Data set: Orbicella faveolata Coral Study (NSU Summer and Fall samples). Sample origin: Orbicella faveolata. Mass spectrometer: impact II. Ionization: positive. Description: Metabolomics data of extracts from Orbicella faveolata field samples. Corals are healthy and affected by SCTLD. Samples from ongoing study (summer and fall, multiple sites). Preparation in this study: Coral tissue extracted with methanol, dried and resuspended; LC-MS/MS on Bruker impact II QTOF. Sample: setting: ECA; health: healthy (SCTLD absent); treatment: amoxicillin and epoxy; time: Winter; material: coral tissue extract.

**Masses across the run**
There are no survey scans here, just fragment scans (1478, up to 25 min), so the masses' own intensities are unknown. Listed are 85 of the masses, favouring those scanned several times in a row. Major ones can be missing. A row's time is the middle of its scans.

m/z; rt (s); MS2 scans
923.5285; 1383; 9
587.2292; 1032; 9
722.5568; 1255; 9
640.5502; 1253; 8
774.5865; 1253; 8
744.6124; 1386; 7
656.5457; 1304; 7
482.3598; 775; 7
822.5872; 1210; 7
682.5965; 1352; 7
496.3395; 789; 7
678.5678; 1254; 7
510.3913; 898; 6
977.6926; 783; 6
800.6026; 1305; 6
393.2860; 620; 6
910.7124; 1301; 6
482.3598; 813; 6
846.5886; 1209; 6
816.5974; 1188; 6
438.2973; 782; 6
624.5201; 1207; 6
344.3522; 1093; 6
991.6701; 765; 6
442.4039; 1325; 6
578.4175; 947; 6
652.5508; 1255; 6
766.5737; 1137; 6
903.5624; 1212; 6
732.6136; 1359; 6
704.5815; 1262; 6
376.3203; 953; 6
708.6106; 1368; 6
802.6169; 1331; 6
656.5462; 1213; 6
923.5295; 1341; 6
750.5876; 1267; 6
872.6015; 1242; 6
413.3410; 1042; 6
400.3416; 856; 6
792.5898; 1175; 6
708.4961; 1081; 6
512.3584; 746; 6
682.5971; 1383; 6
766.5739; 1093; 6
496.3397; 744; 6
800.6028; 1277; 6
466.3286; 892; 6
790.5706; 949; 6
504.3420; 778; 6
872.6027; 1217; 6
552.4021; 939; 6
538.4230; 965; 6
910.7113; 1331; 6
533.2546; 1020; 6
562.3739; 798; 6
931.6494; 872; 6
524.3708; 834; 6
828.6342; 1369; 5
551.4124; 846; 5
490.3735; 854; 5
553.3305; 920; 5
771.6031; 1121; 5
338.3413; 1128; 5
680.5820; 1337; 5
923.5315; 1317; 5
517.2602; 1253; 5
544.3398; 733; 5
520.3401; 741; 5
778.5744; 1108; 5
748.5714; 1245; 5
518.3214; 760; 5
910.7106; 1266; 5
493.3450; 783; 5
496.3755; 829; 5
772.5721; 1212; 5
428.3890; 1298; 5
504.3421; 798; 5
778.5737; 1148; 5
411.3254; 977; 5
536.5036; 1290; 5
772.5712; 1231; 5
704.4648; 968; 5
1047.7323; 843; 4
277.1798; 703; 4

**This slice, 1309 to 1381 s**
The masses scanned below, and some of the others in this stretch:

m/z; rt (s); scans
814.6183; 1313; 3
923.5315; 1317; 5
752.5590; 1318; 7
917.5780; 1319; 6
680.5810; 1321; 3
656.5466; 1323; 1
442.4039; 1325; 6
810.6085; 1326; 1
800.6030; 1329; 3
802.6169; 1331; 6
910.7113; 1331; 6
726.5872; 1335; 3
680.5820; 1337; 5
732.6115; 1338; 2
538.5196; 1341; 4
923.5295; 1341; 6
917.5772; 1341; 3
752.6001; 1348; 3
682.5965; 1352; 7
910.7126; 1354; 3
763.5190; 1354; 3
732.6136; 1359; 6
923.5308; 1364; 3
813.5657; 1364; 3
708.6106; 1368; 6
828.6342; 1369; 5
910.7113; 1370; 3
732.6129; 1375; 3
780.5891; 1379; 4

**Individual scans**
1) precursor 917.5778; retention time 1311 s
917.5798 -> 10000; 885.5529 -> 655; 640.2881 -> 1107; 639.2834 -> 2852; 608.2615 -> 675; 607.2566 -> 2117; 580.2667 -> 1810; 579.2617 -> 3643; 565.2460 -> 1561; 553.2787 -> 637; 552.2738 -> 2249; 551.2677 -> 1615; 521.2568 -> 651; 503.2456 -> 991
Tentatively C=Cc1c(C)c2cc3nc(c4c5nc(cc6[nH]c(cc1[nH]2)c(C)c6CC)C(C)=C5C(=O)OC4(OC)C(=O)OC)C(CCC(=O)OCC=C(C)CCCC(C)CCCC(C)CCCC(C)C)C3C or a related isomer (C56H76N4O7, [M+H]+). A better scan would help confirm this. (p = 0.59).
Peaks:
  503.2456 C32H31N4O2+
  552.2738 C35H38NO5+
  565.2460 C33H33N4O5+
  579.2617 C34H35N4O5+
  607.2566 C35H35N4O6+
  639.2834 C36H39N4O7+
  885.5529 C55H73N4O6+ (loss of CH4O)
  917.5798 precursor

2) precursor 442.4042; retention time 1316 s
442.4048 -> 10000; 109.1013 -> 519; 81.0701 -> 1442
Best ion formula, uncertain: C30H52NO+. (p = 0.72).
Peaks:
  81.0701 C6H9+
  109.1013 C8H13+
  442.4048 precursor

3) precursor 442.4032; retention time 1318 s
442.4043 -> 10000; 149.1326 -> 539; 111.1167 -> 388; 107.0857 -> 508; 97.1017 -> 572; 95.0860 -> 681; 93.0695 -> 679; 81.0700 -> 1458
Best ion formula, uncertain: C30H52NO+. A better scan would help confirm this. (p = 0.71).
Peaks:
  81.0700 C6H9+
  93.0695 C7H9+
  95.0860 C7H11+
  97.1017 C7H13+
  107.0857 C8H11+
  111.1167 C8H15+
  149.1326 C11H17+
  442.4043 precursor

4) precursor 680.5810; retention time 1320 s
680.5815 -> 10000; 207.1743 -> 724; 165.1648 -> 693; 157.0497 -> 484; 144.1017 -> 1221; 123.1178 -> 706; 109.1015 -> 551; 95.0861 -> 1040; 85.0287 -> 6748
Precursor ion composition C41H78NO6+; no structure assigned.
Peaks:
  85.0287 C4H5O2+
  95.0861 C7H11+
  109.1015 C8H13+
  123.1178 C9H15+
  157.0497 C7H9O4+
  165.1648 C12H21+
  207.1743 C14H23O+
  680.5815 precursor

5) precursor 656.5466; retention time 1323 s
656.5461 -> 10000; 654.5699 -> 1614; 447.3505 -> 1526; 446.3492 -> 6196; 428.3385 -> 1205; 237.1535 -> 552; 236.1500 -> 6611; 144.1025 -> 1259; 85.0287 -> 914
DGTS 28:0, C38H73NO7, [M+H]+; DGTS or DGTA betaine lipid by its class-specific fragments. Sum composition; the individual chains are not resolved.
Peaks:
  85.0287 C4H5O2+
  144.1025 C7H14NO2+
  236.1500 C10H22NO5+
  428.3385 C24H46NO5+
  446.3492 C24H48NO6+
  656.5461 precursor

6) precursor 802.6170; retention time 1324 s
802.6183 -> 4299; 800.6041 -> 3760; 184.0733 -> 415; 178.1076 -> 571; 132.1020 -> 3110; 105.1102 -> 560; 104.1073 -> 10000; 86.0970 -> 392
Ion C48H84NO8+, likely [M+H]+ of C48H83NO8; structure open. (p = 0.96). Class: Glycerolipids.
Peaks:
  104.1073 C5H14NO+
  132.1020 C6H14NO2+
  178.1076 C7H16NO4+
  802.6183 precursor

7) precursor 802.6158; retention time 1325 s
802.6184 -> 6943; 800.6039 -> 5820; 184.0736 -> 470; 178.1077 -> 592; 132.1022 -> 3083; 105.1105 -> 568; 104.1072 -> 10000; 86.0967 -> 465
Ion C48H84NO8+, likely [M+H]+ of C48H83NO8; structure open. (p = 0.96). Class: Glycerolipids.
Peaks:
  86.0967 C5H12N+
  104.1072 C5H14NO+
  132.1022 C6H14NO2+
  178.1077 C7H16NO4+
  802.6184 precursor

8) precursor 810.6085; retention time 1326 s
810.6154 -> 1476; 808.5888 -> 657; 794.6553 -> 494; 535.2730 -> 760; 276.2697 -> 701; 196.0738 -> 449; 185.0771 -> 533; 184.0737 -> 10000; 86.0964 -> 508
Tentatively the lipid SM 40:6;O3 (C45H81N2O7P, [M+NH4]+). A better scan would help confirm this. (p = 0.54).
Peaks:
  86.0964 C5H12N+
  196.0738 C6H15NO4P+
  276.2697 C19H34N+
  810.6154 precursor

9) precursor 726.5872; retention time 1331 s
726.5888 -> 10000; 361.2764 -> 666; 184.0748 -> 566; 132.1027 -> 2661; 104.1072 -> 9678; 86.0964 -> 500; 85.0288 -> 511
Ion C42H80NO8+, likely [M+H]+ of C42H79NO8; structure open. (p = 0.94). Class: Glycerolipids.
Peaks:
  85.0288 C4H5O2+
  86.0964 C5H12N+
  104.1072 C5H14NO+
  132.1027 C6H14NO2+
  726.5888 precursor

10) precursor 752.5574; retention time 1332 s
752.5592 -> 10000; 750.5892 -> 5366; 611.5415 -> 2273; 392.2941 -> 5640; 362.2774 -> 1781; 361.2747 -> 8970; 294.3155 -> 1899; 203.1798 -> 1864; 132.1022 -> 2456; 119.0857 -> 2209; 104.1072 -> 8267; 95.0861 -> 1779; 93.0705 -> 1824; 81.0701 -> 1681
Lipid PE O-38:5 (C43H78NO7P, [M+H]+); chains and positions are not fixed. (p = 0.93).
Peaks:
  81.0701 C6H9+
  93.0705 C7H9+
  95.0861 C7H11+
  104.1072 C5H14NO+
  119.0857 C9H11+
  132.1022 C6H14NO2+
  203.1798 C15H23+
  294.3155 C20H40N+
  361.2747 C23H37O3+
  611.5415 C41H71O3+
  752.5592 precursor

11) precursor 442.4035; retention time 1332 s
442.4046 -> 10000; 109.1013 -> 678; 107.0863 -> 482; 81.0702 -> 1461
The ion is C30H52NO+. (p = 0.91).
Peaks:
  81.0702 C6H9+
  107.0863 C8H11+
  109.1013 C8H13+
  442.4046 precursor

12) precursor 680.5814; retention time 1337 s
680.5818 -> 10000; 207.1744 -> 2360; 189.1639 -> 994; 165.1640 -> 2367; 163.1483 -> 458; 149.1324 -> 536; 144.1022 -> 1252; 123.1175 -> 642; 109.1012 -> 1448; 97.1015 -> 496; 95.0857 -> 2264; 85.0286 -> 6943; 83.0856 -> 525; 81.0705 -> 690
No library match. Candidate ion formulas, none certain: C41H78NO6+, score 0.89. If C41H78NO6+: assigned product ions: 207.1744 C14H23O+, 189.1639 C14H21+, 165.1640 C12H21+, 163.1483 C12H19+, 149.1324 C11H17+, 123.1175 C9H15+, 109.1012 C8H13+, 97.1015 C7H13+, 95.0857 C7H11+, 85.0286 C4H5O2+, 83.0856 C6H11+, 81.0705 C6H9+.

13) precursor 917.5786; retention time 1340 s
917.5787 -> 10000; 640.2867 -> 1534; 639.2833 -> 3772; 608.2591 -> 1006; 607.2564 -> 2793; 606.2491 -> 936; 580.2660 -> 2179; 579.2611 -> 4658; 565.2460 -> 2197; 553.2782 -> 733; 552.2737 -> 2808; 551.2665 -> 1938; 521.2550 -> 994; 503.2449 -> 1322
Ion C56H77N4O7+, likely [M+H]+ of C56H76N4O7; structure open. (p = 0.74). Class: Tetrapyrroles and derivatives. A better scan would help confirm this.
Chance of each structure for C56H76N4O7 [M+H]+:
  29% C=Cc1c(C)c2cc3nc(c4c5nc(cc6[nH]c(cc1[nH]2)c(C)c6CC)C(C)=C5C(=O)OC4(OC)C(=O)OC)C(CCC(=O)OCC=C(C)CCCC(C)CCCC(C)CCCC(C)C)C3C
  20% C=Cc1c2[nH]c(c1C)C=C1N=C(C(=C(O)C(=O)OC)C3=NC(=CC4=NC(=C2)C(C)=C4CC)C(C)=C3C(=O)OC)C(CCC(=O)OCC=C(C)CCCC(C)CCCC(C)CCCC(C)C)C1C
  51% not listed
Peaks:
  551.2665 C33H35N4O4+
  552.2737 C35H38NO5+
  565.2460 C33H33N4O5+
  579.2611 C34H35N4O5+
  606.2491 C37H36NO7+
  607.2564 C35H35N4O6+
  639.2833 C36H39N4O7+
  917.5787 precursor

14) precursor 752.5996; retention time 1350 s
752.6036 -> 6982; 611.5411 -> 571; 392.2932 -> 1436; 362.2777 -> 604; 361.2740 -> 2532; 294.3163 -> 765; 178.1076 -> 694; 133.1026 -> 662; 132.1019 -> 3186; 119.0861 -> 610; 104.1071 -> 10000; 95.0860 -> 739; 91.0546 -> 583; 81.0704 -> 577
Best ion formula, uncertain: C44H82NO8+.
Peaks:
  81.0704 C6H9+
  91.0546 C7H7+
  95.0860 C7H11+
  104.1071 C5H14NO+
  119.0861 C9H11+
  132.1019 C6H14NO2+
  178.1076 C7H16NO4+
  294.3163 C20H40N+
  361.2740 C23H37O3+
  392.2932 C24H40O4+•
  611.5411 C41H71O3+
  752.6036 precursor

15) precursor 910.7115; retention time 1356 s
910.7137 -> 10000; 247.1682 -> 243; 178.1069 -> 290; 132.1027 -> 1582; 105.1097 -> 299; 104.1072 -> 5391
Best ion formula, uncertain: C56H96NO8+.
Peaks:
  104.1072 C5H14NO+
  132.1027 C6H14NO2+
  178.1069 C7H16NO4+
  910.7137 precursor

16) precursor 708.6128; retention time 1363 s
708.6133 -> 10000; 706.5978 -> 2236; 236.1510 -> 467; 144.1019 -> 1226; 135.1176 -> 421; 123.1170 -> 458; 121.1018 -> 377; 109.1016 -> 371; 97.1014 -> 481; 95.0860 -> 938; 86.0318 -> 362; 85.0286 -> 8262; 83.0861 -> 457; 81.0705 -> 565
Best ion formula, uncertain: C43H82NO6+. The call may need more than this one scan. (p = 0.70).
Peaks:
  81.0705 C6H9+
  83.0861 C6H11+
  85.0286 C4H5O2+
  95.0860 C7H11+
  97.1014 C7H13+
  109.1016 C8H13+
  121.1018 C9H13+
  123.1170 C9H15+
  135.1176 C10H15+
  708.6133 precursor

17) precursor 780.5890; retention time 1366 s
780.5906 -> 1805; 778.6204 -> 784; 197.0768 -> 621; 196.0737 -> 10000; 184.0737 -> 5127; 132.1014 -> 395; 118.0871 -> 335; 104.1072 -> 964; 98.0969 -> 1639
Best ion formula, uncertain: C45H83NO7P+. (p = 0.89). Class: Glycerophospholipids.
Peaks:
  98.0969 C6H12N+
  104.1072 C5H14NO+
  196.0737 C6H15NO4P+
  780.5906 precursor

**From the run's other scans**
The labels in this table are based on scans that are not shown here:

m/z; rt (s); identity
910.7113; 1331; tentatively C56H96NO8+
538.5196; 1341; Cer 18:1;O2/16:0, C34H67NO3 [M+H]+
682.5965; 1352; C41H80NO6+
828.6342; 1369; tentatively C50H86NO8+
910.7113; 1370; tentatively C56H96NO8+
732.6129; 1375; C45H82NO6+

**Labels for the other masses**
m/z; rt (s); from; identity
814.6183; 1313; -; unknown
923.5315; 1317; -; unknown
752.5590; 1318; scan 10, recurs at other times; PE O-38:5, C43H78NO7P [M+H]+ (perhaps background, or a peak's tail)
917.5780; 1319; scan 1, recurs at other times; tentatively C=Cc1c(C)c2cc3nc(c4c5nc(cc6[nH]c(cc1[nH]2)c(C)c6CC)C(C)=C5C(=O)OC4(OC)C(=O)OC)C(CCC(=O)OCC=C(C)CCCC(C)CCCC(C)CCCC(C)C)C3C or an isomer, C56H76N4O7 [M+H]+ (perhaps background, or a peak's tail)
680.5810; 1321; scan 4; C41H78NO6+
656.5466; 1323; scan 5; DGTS 28:0, C38H73NO7 [M+H]+
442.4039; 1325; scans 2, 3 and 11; tentatively C30H52NO+
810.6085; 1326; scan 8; tentatively SM 40:6;O3, C45H81N2O7P [M+NH4]+
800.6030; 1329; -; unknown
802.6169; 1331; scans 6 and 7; probably C48H83NO8 [M+H]+
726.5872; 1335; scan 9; probably C42H79NO8 [M+H]+
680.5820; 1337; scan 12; unknown
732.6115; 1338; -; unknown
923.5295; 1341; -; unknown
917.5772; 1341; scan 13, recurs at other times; probably C56H76N4O7 [M+H]+ (perhaps background, or a peak's tail)
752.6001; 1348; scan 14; tentatively C44H82NO8+
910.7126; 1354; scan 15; tentatively C56H96NO8+
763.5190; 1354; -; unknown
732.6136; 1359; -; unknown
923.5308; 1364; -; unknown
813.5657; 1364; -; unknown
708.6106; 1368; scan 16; tentatively C43H82NO6+
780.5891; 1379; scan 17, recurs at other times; tentatively C45H83NO7P+ (perhaps background, or a peak's tail)